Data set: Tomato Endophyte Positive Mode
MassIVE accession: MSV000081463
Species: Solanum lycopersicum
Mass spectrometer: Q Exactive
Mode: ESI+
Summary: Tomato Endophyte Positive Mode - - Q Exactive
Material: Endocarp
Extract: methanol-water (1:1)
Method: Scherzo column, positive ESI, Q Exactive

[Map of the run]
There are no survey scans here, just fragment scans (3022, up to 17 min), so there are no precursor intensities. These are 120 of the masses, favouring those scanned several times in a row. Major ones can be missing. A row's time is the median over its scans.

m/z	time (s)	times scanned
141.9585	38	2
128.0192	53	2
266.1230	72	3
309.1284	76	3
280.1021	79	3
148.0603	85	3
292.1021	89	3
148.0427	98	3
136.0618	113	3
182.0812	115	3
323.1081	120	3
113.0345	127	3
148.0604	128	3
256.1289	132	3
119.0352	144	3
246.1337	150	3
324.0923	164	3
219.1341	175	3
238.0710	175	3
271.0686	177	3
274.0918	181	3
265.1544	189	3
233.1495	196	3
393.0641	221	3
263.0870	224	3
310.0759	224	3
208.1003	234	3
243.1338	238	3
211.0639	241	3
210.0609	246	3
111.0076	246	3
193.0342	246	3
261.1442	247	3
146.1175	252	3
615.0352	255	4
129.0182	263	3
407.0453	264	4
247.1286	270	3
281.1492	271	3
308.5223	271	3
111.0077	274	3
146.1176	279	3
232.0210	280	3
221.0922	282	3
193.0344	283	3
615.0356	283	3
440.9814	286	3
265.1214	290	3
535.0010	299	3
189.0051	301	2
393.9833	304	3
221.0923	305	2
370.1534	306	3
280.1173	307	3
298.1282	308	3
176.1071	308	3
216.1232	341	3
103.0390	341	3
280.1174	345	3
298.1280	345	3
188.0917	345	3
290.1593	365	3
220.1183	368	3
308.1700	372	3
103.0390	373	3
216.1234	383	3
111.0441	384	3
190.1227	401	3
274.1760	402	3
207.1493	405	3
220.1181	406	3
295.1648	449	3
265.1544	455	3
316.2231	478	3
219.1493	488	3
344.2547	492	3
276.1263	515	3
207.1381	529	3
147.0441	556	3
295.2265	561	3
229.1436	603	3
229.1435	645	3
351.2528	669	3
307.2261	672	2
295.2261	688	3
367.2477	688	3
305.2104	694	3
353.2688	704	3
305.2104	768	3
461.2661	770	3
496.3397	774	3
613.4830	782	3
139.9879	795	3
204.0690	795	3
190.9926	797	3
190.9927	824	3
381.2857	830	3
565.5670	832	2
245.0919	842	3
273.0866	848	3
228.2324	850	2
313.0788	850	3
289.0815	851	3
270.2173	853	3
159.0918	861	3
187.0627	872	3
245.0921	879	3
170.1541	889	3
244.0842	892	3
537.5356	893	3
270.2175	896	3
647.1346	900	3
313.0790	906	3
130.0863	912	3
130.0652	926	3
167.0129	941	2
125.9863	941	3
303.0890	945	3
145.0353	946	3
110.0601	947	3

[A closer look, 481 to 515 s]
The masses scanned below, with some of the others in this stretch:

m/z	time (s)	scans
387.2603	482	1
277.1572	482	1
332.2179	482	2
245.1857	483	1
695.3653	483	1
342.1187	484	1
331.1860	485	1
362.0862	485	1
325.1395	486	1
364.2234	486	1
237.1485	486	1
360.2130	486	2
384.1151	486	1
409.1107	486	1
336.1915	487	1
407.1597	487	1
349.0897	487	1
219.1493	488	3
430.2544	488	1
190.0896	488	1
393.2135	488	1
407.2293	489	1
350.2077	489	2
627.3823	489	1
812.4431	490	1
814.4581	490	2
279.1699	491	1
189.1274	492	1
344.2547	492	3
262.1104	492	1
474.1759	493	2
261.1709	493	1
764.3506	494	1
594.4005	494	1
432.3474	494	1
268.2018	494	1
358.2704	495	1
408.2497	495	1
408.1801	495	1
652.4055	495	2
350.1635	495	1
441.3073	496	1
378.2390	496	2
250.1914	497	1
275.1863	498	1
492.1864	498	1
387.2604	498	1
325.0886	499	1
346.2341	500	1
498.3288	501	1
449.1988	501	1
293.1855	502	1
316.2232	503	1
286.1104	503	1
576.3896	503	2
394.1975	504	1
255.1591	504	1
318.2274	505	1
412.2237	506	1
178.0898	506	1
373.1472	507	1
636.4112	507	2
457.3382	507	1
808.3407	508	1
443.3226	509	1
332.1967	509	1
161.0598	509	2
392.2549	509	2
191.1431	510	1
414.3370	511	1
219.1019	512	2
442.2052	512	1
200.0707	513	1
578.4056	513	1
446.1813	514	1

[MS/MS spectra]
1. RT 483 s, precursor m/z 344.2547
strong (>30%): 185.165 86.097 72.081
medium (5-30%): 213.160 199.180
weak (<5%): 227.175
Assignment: [M+H]+ of C17H33N3O4; a weak lead is Val-Leu-Ile, CCC(C)C(NC(=O)C(CC(C)C)NC(=O)C(N)C(C)C)C(=O)O or something close to it. (p = 0.51). Class: Polypeptides.
Peak formulas, by exact mass:
72.081 = C4H10N+
86.097 = C5H12N+
185.165 = C10H21N2O+
199.180 = C11H23N2O+
213.160 = C11H21N2O2+
227.175 = C12H23N2O2+

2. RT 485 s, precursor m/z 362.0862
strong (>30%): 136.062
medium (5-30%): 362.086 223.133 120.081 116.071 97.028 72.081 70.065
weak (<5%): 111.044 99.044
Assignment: C11H17N5O7P+; most likely C11H16N5O7P as [M+H]+. No structure assigned. (p = 0.99).
Ranked candidates for C11H16N5O7P [M+H]+:
8% 2'-O-methyladenosine 5'-monophosphate, COC1C(O)C(COP(=O)(O)O)OC1n1cnc2c(N)ncnc21
8% COC1C(OP(=O)(O)O)C(CO)OC1n1cnc2c(N)ncnc21
84% other
Peak formulas, by exact mass:
70.065 = C4H8N+
72.081 = C4H10N+
97.028 = C5H5O2+
99.044 = C5H7O2+
111.044 = C6H7O2+
116.071 = C5H10NO2+
120.081 = C8H10N+
136.062 = C5H6N5+
362.086 = C11H17N5O7P+ precursor

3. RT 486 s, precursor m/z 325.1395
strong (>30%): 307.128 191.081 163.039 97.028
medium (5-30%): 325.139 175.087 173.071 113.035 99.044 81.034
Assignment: [M+H]+ of C15H20N2O6, probably Quinoxalinedione + 2Methyl +, Cc1cc2[nH]c(=O)c(=O)n(CC(O)C(O)C(O)CO)c2cc1C. (p = 0.77). Class: Diazanaphthalenes.
Ranked candidates for C15H20N2O6 [M+H]+:
77% Quinoxalinedione + 2Methyl +, Cc1cc2[nH]c(=O)c(=O)n(CC(O)C(O)C(O)CO)c2cc1C
23% other
Peak formulas, by exact mass:
81.034 = C5H5O+
97.028 = C5H5O2+
99.044 = C5H7O2+
113.035 = C4H5N2O2+
163.039 = C9H7O3+
173.071 = C10H9N2O+
175.087 = C10H11N2O+
191.081 = C10H11N2O2+ (piece *n1c(=O)c(=O)[nH]c2cc(C)c(C)cc21)
307.128 = C15H19N2O5+ (loss of H2O)
325.139 = C15H21N2O6+ precursor

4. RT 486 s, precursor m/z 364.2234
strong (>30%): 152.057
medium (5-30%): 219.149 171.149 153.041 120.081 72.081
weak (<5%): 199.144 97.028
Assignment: Tentative composition C19H30N3O4+. This scan alone may not settle the call.

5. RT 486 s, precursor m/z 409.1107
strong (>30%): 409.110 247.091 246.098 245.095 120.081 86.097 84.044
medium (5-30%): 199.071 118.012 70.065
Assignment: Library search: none. Formula: undetermined. Fragments with one fitting formula: 120.081 C8H10N+, 86.097 C5H12N+, 84.044 C4H6NO+, 70.065 C4H8N+.

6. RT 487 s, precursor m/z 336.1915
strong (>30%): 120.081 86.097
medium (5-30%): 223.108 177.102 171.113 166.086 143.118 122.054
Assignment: [M+H]+ of C17H25N3O4; a weak lead is Ile-Gly-Phe, CCC(C)C(N)C(=O)NCC(=O)NC(Cc1ccccc1)C(=O)O or something close to it. (p = 0.60). Class: Polypeptides.
Peak formulas, by exact mass:
86.097 = C5H12N+
120.081 = C8H10N+
143.118 = C7H15N2O+
166.086 = C9H12NO2+
171.113 = C8H15N2O2+
177.102 = C10H13N2O+
223.108 = C11H15N2O3+

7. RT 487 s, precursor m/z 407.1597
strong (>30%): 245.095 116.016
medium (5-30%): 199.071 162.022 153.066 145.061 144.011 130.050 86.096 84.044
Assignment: Tentative composition C15H27N4O7S+. (p = 0.53).
Peak formulas, by exact mass:
84.044 = C4H6NO+
86.096 = C5H12N+
116.016 = C4H6NOS+
130.050 = C5H8NO3+
144.011 = C5H6NO2S+
145.061 = C5H9N2O3+
153.066 = C7H9N2O2+
162.022 = C5H8NO3S+
199.071 = C8H11N2O4+
245.095 = C10H17N2O3S+

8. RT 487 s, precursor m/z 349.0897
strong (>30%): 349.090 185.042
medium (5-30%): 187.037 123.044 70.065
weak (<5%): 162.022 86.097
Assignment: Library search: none. Formula: undetermined. Neutral losses: C6H10O5 to 187.037. Fragments with one fitting formula: 123.044 C7H7O2+, 86.097 C5H12N+, 70.065 C4H8N+.

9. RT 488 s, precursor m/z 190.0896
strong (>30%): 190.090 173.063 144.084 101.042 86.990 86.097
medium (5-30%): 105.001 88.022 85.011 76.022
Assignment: [M+H]+ of C8H15NO2S; best candidate, uncertain: 2-(2-methylpropyl)-1,3-thiazolidine-4-carboxylic acid, CC(C)CC1NC(C(=O)O)CS1. (p = 0.68). Class: Carboxylic acids and derivatives.
Ranked candidates for C8H15NO2S [M+H]+:
68% 2-(2-methylpropyl)-1,3-thiazolidine-4-carboxylic acid, CC(C)CC1NC(C(=O)O)CS1
5% 2-butan-2-yl-1,3-thiazolidine-4-carboxylic acid, CCC(C)C1NC(C(=O)O)CS1
27% other
Peak formulas, by exact mass:
76.022 = C2H6NS+
85.011 = C4H5S+
86.097 = C5H12N+
86.990 = C3H3OS+
88.022 = C3H6NS+
101.042 = C5H9S+ (loss of C3H7NO2)
105.001 = C3H5O2S+ (loss of C5H11N)
144.084 = C7H14NS+ (loss of CH2O2)
173.063 = C8H13O2S+ (loss of NH3)
190.090 = C8H16NO2S+ precursor

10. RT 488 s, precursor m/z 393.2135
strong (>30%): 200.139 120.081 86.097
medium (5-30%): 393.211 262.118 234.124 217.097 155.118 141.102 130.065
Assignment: [M+H]+ of C19H28N4O5; a weak lead is Asn-Ile-Phe, CCC(C)C(NC(=O)C(N)CC(N)=O)C(=O)NC(Cc1ccccc1)C(=O)O or something close to it. (p = 0.52). Class: Polypeptides.
Ranked candidates for C19H28N4O5 [M+H]+:
9% Asn-Ile-Phe, CCC(C)C(NC(=O)C(N)CC(N)=O)C(=O)NC(Cc1ccccc1)C(=O)O
8% Asn-Leu-Phe, CC(C)CC(NC(=O)C(N)CC(N)=O)C(=O)NC(Cc1ccccc1)C(=O)O
83% other
Peak formulas, by exact mass:
86.097 = C5H12N+
120.081 = C8H10N+
130.065 = C9H8N+
141.102 = C7H13N2O+
155.118 = C8H15N2O+
200.139 = C9H18N3O2+
217.097 = C12H13N2O2+
234.124 = C12H16N3O2+
262.118 = C13H16N3O3+
393.211 = C19H29N4O5+ precursor

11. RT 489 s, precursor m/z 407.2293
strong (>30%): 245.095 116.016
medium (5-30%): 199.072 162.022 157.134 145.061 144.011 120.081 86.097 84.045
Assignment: C20H31N4O5+; most likely C20H30N4O5 as [M+H]+. No structure assigned. This scan alone may not settle the call. (p = 0.77).
Ranked candidates for C20H30N4O5 [M+H]+:
31% Gln-Leu-Phe, CC(C)CC(NC(=O)C(N)CCC(N)=O)C(=O)NC(Cc1ccccc1)C(=O)O
8% Gln-Ile-Phe, CCC(C)C(NC(=O)C(N)CCC(N)=O)C(=O)NC(Cc1ccccc1)C(=O)O
61% other
Peak formulas, by exact mass:
84.045 = C4H6NO+
86.097 = C5H12N+
120.081 = C8H10N+
145.061 = C5H9N2O3+
157.134 = C8H17N2O+
199.072 = C8H11N2O4+
245.095 = C18H13O+

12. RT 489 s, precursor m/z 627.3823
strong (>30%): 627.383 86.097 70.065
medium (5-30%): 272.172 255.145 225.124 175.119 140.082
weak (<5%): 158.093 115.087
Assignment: Tentative composition C28H51N8O8+. (p = 0.81).
Peak formulas, by exact mass:
70.065 = C4H8N+
86.097 = C5H12N+
115.087 = C5H11N2O+
140.082 = C6H10N3O+
158.093 = C6H12N3O2+
175.119 = C6H15N4O2+
225.124 = C11H17N2O3+
255.145 = C11H19N4O3+
272.172 = C11H22N5O3+
627.383 = C28H51N8O8+ precursor

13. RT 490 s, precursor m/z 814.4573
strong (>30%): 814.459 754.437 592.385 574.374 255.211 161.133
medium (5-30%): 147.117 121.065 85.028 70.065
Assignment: C41H68NO15+; most likely C41H67NO15 as [M+H]+. No structure assigned. (p = 0.75). Class: Steroids and steroid derivatives.
Peak formulas, by exact mass:
70.065 = C4H8N+
85.028 = C4H5O2+
121.065 = C8H9O+
147.117 = C11H15+
161.133 = C12H17+
255.211 = C19H27+
574.374 = C33H52NO7+
592.385 = C33H54NO8+
754.437 = C39H64NO13+ (loss of C2H4O2)
814.459 = C41H68NO15+ precursor

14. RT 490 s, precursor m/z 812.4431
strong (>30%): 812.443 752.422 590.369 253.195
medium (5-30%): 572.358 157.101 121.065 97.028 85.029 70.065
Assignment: Tentative composition C41H66NO15+. (p = 0.77).
Peak formulas, by exact mass:
70.065 = C4H8N+
85.029 = C4H5O2+
97.028 = C5H5O2+
121.065 = C8H9O+
157.101 = C12H13+
253.195 = C19H25+
572.358 = C33H50NO7+
590.369 = C33H52NO8+
752.422 = C39H62NO13+ (loss of C2H4O2)
812.443 = C41H66NO15+ precursor

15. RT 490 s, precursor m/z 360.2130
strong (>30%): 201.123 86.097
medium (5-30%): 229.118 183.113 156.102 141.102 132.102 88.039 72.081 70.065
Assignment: C16H30N3O6+; most likely C16H29N3O6 as [M+H]+. No structure assigned. (p = 0.98). Class: Polypeptides.
Ranked candidates for C16H29N3O6 [M+H]+:
11% Asp-Ile-Ile, CCC(C)C(NC(=O)C(NC(=O)C(N)CC(=O)O)C(C)CC)C(=O)O
8% Asp-Leu-Ile, CCC(C)C(NC(=O)C(CC(C)C)NC(=O)C(N)CC(=O)O)C(=O)O
7% Asp-Leu-Leu, CC(C)CC(NC(=O)C(CC(C)C)NC(=O)C(N)CC(=O)O)C(=O)O
7% Asp-Ile-Leu, CCC(C)C(NC(=O)C(N)CC(=O)O)C(=O)NC(CC(C)C)C(=O)O
67% other
Peak formulas, by exact mass:
70.065 = C4H8N+
72.081 = C4H10N+
86.097 = C5H12N+
88.039 = C3H6NO2+
132.102 = C6H14NO2+
141.102 = C7H13N2O+
156.102 = C8H14NO2+
183.113 = C9H15N2O2+
201.123 = C9H17N2O3+
229.118 = C10H17N2O4+

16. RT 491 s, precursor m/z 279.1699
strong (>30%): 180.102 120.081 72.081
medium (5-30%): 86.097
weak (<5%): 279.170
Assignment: [M+H]+ of C15H22N2O3; a weak lead is COC(=O)C(Cc1ccccc1)NC(=O)C(N)C(C)C or something close to it. (p = 0.59). Class: Carboxylic acids and derivatives.
Peak formulas, by exact mass:
72.081 = C4H10N+
86.097 = C5H12N+
120.081 = C8H10N+
180.102 = C10H14NO2+ (loss of C5H9NO)
279.170 = C15H23N2O3+ precursor

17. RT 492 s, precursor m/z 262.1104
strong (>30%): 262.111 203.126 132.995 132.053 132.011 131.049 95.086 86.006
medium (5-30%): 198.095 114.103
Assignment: Tentative composition C11H20NO4S+. (p = 0.54).
Peak formulas, by exact mass:
86.006 = C3H4NS+
95.086 = C7H11+
131.049 = C9H7O+
132.011 = C4H6NO2S+
132.995 = C4H5O3S+
198.095 = C10H16NOS+ (loss of CH2O2 + H2O)
262.111 = C11H20NO4S+ precursor

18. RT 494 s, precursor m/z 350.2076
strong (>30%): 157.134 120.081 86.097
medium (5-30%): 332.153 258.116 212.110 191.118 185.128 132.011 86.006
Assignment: C18H28N3O4+; most likely C18H27N3O4 as [M+H]+. No structure assigned. (p = 0.82).
Ranked candidates for C18H27N3O4 [M+H]+:
15% Leu-Ala-Phe, CC(C)CC(N)C(=O)NC(C)C(=O)NC(Cc1ccccc1)C(=O)O
13% Ala-Leu-Phe, CC(C)CC(NC(=O)C(C)N)C(=O)NC(Cc1ccccc1)C(=O)O
7% Ala-Phe-Leu, CC(C)CC(NC(=O)C(Cc1ccccc1)NC(=O)C(C)N)C(=O)O
4% Leu-Phe-Ala, CC(C)CC(N)C(=O)NC(Cc1ccccc1)C(=O)NC(C)C(=O)O
61% other
Peak formulas, by exact mass:
86.097 = C5H12N+
120.081 = C8H10N+
157.134 = C8H17N2O+
185.128 = C9H17N2O2+
191.118 = C11H15N2O+

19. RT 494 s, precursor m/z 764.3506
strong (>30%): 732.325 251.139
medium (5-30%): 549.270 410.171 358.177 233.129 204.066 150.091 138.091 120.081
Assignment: C39H50N5O11+; most likely C39H49N5O11 as [M+H]+. No structure assigned. (p = 0.73).
Peak formulas, by exact mass:
120.081 = C8H10N+
138.091 = C8H12NO+
150.091 = C9H12NO+
204.066 = C11H10NO3+
233.129 = C13H17N2O2+
251.139 = C13H19N2O3+
358.177 = C19H24N3O4+
410.171 = C22H24N3O5+
732.325 = C38H46N5O10+ (loss of CH4O)

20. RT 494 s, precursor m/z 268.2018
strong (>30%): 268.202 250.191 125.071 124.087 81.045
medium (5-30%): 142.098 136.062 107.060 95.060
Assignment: [M+H]+ of C14H25N3O2; best candidate, uncertain: CCCCCCCC(=O)NC(CO)Cc1cnc[nH]1. (p = 0.64). Class: Fatty Acyls.
Ranked candidates for C14H25N3O2 [M+H]+:
64% CCCCCCCC(=O)NC(CO)Cc1cnc[nH]1
36% other
Peak formulas, by exact mass:
81.045 = C4H5N2+
95.060 = C5H7N2+
107.060 = C6H7N2+
124.087 = C6H10N3+
125.071 = C6H9N2O+
142.098 = C6H12N3O+
250.191 = C14H24N3O+ (loss of H2O)
268.202 = C14H26N3O2+ precursor

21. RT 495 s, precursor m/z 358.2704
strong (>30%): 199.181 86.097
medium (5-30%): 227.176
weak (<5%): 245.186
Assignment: C18H36N3O4+; most likely C18H35N3O4 as [M+H]+. No structure assigned. (p = 0.99).
Ranked candidates for C18H35N3O4 [M+H]+:
15% Leu-leu-leu, CC(C)CC(N)C(=O)NC(CC(C)C)C(=O)NC(CC(C)C)C(=O)O
4% Ile-Ile-Ile, CCC(C)C(N)C(=O)NC(C(=O)NC(C(=O)O)C(C)CC)C(C)CC
81% other
Peak formulas, by exact mass:
86.097 = C5H12N+
199.181 = C11H23N2O+
227.176 = C12H23N2O2+
245.186 = C12H25N2O3+

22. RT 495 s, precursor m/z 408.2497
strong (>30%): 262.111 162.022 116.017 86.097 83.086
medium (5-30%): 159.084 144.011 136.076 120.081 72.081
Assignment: C21H34N3O5+; most likely C21H33N3O5 as [M+H]+. No structure assigned. (p = 0.87). Class: Polypeptides. This scan alone may not settle the call.
Peak formulas, by exact mass:
72.081 = C4H10N+
83.086 = C6H11+
86.097 = C5H12N+
120.081 = C8H10N+
136.076 = C8H10NO+

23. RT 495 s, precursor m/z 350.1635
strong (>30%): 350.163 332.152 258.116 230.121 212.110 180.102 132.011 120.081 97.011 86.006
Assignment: C15H28NO6S+; most likely C15H27NO6S as [M+H]+. No structure assigned. (p = 0.86). Class: Carboxylic acids and derivatives.
Ranked candidates for C15H27NO6S [M+H]+:
21% O=C(CCCCCCCC1NC(C(=O)O)CS1)OCC(O)CO (in silico)
79% other
Peak formulas, by exact mass:
86.006 = C3H4NS+
97.011 = C5H5S+
120.081 = C8H10N+
132.011 = C4H6NO2S+
180.102 = C10H14NO2+
212.110 = C11H18NOS+
230.121 = C11H20NO2S+
258.116 = C12H20NO3S+ (loss of C3H8O3)
332.152 = C15H26NO5S+ (loss of H2O)
350.163 = C15H28NO6S+ precursor

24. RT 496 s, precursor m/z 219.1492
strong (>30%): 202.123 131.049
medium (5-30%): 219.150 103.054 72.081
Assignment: [M+H]+ of C13H18N2O; best candidate, uncertain: Cinnamoyl putrescin, NCCCCNC(=O)C=Cc1ccccc1. (p = 0.67). Class: Cinnamic acids and derivatives.
Ranked candidates for C13H18N2O [M+H]+:
67% Cinnamoyl putrescin, NCCCCNC(=O)C=Cc1ccccc1
33% other
Peak formulas, by exact mass:
72.081 = C4H10N+
103.054 = C8H7+
131.049 = C9H7O+ (loss of C4H12N2)
202.123 = C13H16NO+ (loss of NH3)
219.150 = C13H19N2O+ precursor

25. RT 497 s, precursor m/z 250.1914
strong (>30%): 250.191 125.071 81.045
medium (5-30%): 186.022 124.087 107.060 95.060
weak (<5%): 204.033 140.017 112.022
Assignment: Comes out with scan 20, and the two masses fit one molecule, C14H25N3O2, as [M+H]+ there and [M+H-H2O]+ here. That would make the ion C14H24N3O+.
Peak formulas, by exact mass:
81.045 = C4H5N2+
95.060 = C5H7N2+
107.060 = C6H7N2+
124.087 = C6H10N3+
125.071 = C6H9N2O+
250.191 = C14H24N3O+ precursor

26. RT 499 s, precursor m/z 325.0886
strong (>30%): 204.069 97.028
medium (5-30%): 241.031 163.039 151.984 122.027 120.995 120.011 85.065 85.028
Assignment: C11H21N2O5S2+; most likely C11H20N2O5S2 as [M+H]+. No structure assigned. (p = 0.93). Class: Carboxylic acids and derivatives. This scan alone may not settle the call.
Ranked candidates for C11H20N2O5S2 [M+H]+:
20% CCCCC(=O)NC(CSSCC(N)C(=O)O)C(=O)O (in silico)
80% other
Peak formulas, by exact mass:
85.028 = C4H5O2+
85.065 = C5H9O+
97.028 = C5H5O2+
120.011 = C3H6NO2S+
120.995 = C3H5O3S+
122.027 = C3H8NO2S+
151.984 = C3H6NO2S2+
163.039 = C9H7O3+
204.069 = C8H14NO3S+
241.031 = C6H13N2O4S2+ (loss of C5H8O)

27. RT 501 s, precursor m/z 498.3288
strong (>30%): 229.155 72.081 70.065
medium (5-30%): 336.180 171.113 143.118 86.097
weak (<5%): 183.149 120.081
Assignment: [M+H]+ of C24H43N5O6; a weak lead is CCC(C)C(N)C(=O)NC(C(=O)N1CCCC1C(=O)NC(C(=O)NC(C)C(=O)O)C(C)C)C(C)C or something close to it. (p = 0.51). Class: Polypeptides.
Peak formulas, by exact mass:
70.065 = C4H8N+
72.081 = C4H10N+
86.097 = C5H12N+
120.081 = C8H10N+
143.118 = C7H15N2O+
171.113 = C8H15N2O2+
183.149 = C10H19N2O+
229.155 = C11H21N2O3+
336.180 = C18H26NO5+

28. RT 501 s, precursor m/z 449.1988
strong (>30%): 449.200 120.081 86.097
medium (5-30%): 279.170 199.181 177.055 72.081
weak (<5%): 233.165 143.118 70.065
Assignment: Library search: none. Formula: undetermined. Fragments with one fitting formula: 143.118 C7H15N2O+, 120.081 C8H10N+, 86.097 C5H12N+, 72.081 C4H10N+, 70.065 C4H8N+.

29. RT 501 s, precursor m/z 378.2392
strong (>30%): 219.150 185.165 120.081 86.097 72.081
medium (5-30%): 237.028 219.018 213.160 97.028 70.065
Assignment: [M+H]+ of C20H31N3O4; a weak lead is Val-Phe-Ile, CCC(C)C(NC(=O)C(Cc1ccccc1)NC(=O)C(N)C(C)C)C(=O)O or something close to it. (p = 0.52). Class: Polypeptides.
Peak formulas, by exact mass:
70.065 = C4H8N+
72.081 = C4H10N+
86.097 = C5H12N+
97.028 = C5H5O2+
120.081 = C8H10N+
185.165 = C10H21N2O+
213.160 = C11H21N2O2+
219.150 = C13H19N2O+

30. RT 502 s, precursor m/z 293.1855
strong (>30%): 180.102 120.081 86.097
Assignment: Likely COC(=O)C(Cc1ccccc1)NC(=O)C(N)CC(C)C or a close isomer (C16H24N2O3, [M+H]+). (p = 0.70). Class: Carboxylic acids and derivatives.
Peak formulas, by exact mass:
86.097 = C5H12N+
120.081 = C8H10N+
180.102 = C10H14NO2+

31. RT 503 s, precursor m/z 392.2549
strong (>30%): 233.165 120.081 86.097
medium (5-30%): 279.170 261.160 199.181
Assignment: [M+H]+ of C21H33N3O4; a weak lead is Leu-Leu-Phe, CC(C)CC(N)C(=O)NC(CC(C)C)C(=O)NC(Cc1ccccc1)C(=O)O or something close to it. (p = 0.52). Class: Polypeptides.
Ranked candidates for C21H33N3O4 [M+H]+:
21% Leu-Leu-Phe, CC(C)CC(N)C(=O)NC(CC(C)C)C(=O)NC(Cc1ccccc1)C(=O)O
5% Ile-Leu-Phe, CCC(C)C(N)C(=O)NC(CC(C)C)C(=O)NC(Cc1ccccc1)C(=O)O
5% Leu-Ile-Phe, CCC(C)C(NC(=O)C(N)CC(C)C)C(=O)NC(Cc1ccccc1)C(=O)O
4% Ile-Ile-Phe, CCC(C)C(N)C(=O)NC(C(=O)NC(Cc1ccccc1)C(=O)O)C(C)CC
65% other
Peak formulas, by exact mass:
86.097 = C5H12N+
120.081 = C8H10N+
199.181 = C11H23N2O+
233.165 = C14H21N2O+
261.160 = C15H21N2O2+
279.170 = C15H23N2O3+

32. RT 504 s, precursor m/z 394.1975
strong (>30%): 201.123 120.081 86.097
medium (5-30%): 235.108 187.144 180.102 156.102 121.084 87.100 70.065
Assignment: C19H28N3O6+; most likely C19H27N3O6 as [M+H]+. No structure assigned. (p = 0.93). Class: Polypeptides. This scan alone may not settle the call.
Peak formulas, by exact mass:
70.065 = C4H8N+
86.097 = C5H12N+
120.081 = C8H10N+
156.102 = C8H14NO2+
180.102 = C10H14NO2+
187.144 = C9H19N2O2+
201.123 = C9H17N2O3+
235.108 = C12H15N2O3+

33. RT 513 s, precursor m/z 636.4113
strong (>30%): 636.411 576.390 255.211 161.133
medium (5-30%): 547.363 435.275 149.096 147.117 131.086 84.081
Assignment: C35H58NO9+; most likely C35H57NO9 as [M+H]+. No structure assigned. (p = 0.94). Class: Steroids and steroid derivatives.
Ranked candidates for C35H57NO9 [M+H]+:
18% CC(=O)OC1CC(C)CNC12OC1CC3C4CCC5CC(OC6OC(CO)C(O)C(O)C6O)CCC5(C)C4CCC3(C)C1C2C (in silico)
82% other
Peak formulas, by exact mass:
84.081 = C5H10N+
131.086 = C10H11+
147.117 = C11H15+
149.096 = C10H13O+
161.133 = C12H17+
255.211 = C19H27+
435.275 = C25H39O6+
547.363 = C32H51O7+ (loss of C3H7NO2)
576.390 = C33H54NO7+ (loss of C2H4O2)
636.411 = C35H58NO9+ precursor

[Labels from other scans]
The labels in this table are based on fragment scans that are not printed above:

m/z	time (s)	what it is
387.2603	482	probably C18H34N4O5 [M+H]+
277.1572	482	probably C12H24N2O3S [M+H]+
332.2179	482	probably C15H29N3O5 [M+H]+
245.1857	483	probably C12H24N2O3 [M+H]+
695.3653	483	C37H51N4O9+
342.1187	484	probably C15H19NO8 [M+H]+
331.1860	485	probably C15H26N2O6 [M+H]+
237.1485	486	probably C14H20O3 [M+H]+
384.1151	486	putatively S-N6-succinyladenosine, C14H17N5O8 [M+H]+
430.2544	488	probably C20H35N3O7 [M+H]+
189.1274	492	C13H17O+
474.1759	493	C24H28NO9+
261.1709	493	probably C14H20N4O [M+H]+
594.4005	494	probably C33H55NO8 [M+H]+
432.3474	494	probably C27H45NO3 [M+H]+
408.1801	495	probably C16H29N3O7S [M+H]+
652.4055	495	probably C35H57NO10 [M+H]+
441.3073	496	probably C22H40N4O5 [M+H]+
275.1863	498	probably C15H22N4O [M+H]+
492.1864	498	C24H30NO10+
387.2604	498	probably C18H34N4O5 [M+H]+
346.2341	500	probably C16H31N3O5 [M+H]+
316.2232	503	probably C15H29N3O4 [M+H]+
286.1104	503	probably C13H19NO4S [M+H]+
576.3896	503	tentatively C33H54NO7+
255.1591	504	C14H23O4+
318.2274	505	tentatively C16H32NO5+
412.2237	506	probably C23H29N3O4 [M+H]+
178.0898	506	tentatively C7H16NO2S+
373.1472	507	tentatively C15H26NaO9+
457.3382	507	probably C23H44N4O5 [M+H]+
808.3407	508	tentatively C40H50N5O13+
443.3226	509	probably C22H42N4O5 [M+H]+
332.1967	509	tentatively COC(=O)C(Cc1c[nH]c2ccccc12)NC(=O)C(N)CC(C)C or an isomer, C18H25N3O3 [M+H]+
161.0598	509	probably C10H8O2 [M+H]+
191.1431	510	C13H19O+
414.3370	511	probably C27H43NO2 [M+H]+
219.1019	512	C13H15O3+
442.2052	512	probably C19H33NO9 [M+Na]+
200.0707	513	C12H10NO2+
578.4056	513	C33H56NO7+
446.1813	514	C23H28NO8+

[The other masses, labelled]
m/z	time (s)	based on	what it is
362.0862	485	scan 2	probably C11H16N5O7P [M+H]+
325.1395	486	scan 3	likely Quinoxalinedione + 2Methyl +, C15H20N2O6 [M+H]+
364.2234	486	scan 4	tentatively C19H30N3O4+
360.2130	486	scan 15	probably C16H29N3O6 [M+H]+
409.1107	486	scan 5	unknown
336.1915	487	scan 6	tentatively Ile-Gly-Phe or an isomer, C17H25N3O4 [M+H]+
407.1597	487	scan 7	tentatively C15H27N4O7S+
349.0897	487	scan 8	unknown
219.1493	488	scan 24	tentatively Cinnamoyl putrescin, C13H18N2O [M+H]+
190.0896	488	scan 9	tentatively 2-(2-methylpropyl)-1,3-thiazolidine-4-carboxylic acid, C8H15NO2S [M+H]+
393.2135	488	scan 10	tentatively Asn-Ile-Phe or an isomer, C19H28N4O5 [M+H]+
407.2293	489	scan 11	probably C20H30N4O5 [M+H]+
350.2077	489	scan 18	probably C18H27N3O4 [M+H]+
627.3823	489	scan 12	tentatively C28H51N8O8+
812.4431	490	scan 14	tentatively C41H66NO15+
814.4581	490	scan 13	probably C41H67NO15 [M+H]+
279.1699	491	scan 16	tentatively COC(=O)C(Cc1ccccc1)NC(=O)C(N)C(C)C or an isomer, C15H22N2O3 [M+H]+
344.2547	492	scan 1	tentatively Val-Leu-Ile or an isomer, C17H33N3O4 [M+H]+
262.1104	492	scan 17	tentatively C11H20NO4S+
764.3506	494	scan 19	probably C39H49N5O11 [M+H]+
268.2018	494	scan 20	tentatively CCCCCCCC(=O)NC(CO)Cc1cnc[nH]1, C14H25N3O2 [M+H]+
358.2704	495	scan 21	probably C18H35N3O4 [M+H]+
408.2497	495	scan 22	probably C21H33N3O5 [M+H]+
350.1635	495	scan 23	probably C15H27NO6S [M+H]+
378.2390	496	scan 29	tentatively Val-Phe-Ile or an isomer, C20H31N3O4 [M+H]+
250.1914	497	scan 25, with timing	probably [M+H-H2O]+ of the molecule that gives 268.2018 (tentatively CCCCCCCC(=O)NC(CO)Cc1cnc[nH]1)
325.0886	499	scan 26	probably C11H20N2O5S2 [M+H]+
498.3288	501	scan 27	tentatively CCC(C)C(N)C(=O)NC(C(=O)N1CCCC1C(=O)NC(C(=O)NC(C)C(=O)O)C(C)C)C(C)C or an isomer, C24H43N5O6 [M+H]+
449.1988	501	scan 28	unknown
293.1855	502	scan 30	likely COC(=O)C(Cc1ccccc1)NC(=O)C(N)CC(C)C or an isomer, C16H24N2O3 [M+H]+
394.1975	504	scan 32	probably C19H27N3O6 [M+H]+
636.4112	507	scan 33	probably C35H57NO9 [M+H]+
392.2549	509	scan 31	tentatively Leu-Leu-Phe or an isomer, C21H33N3O4 [M+H]+

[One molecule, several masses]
- At 494 s, 2 masses probably come from one molecule, tentatively CCCCCCCC(=O)NC(CO)Cc1cnc[nH]1 (C14H25N3O2): 268.2018 [M+H]+ and 250.1914 [M+H-H2O]+.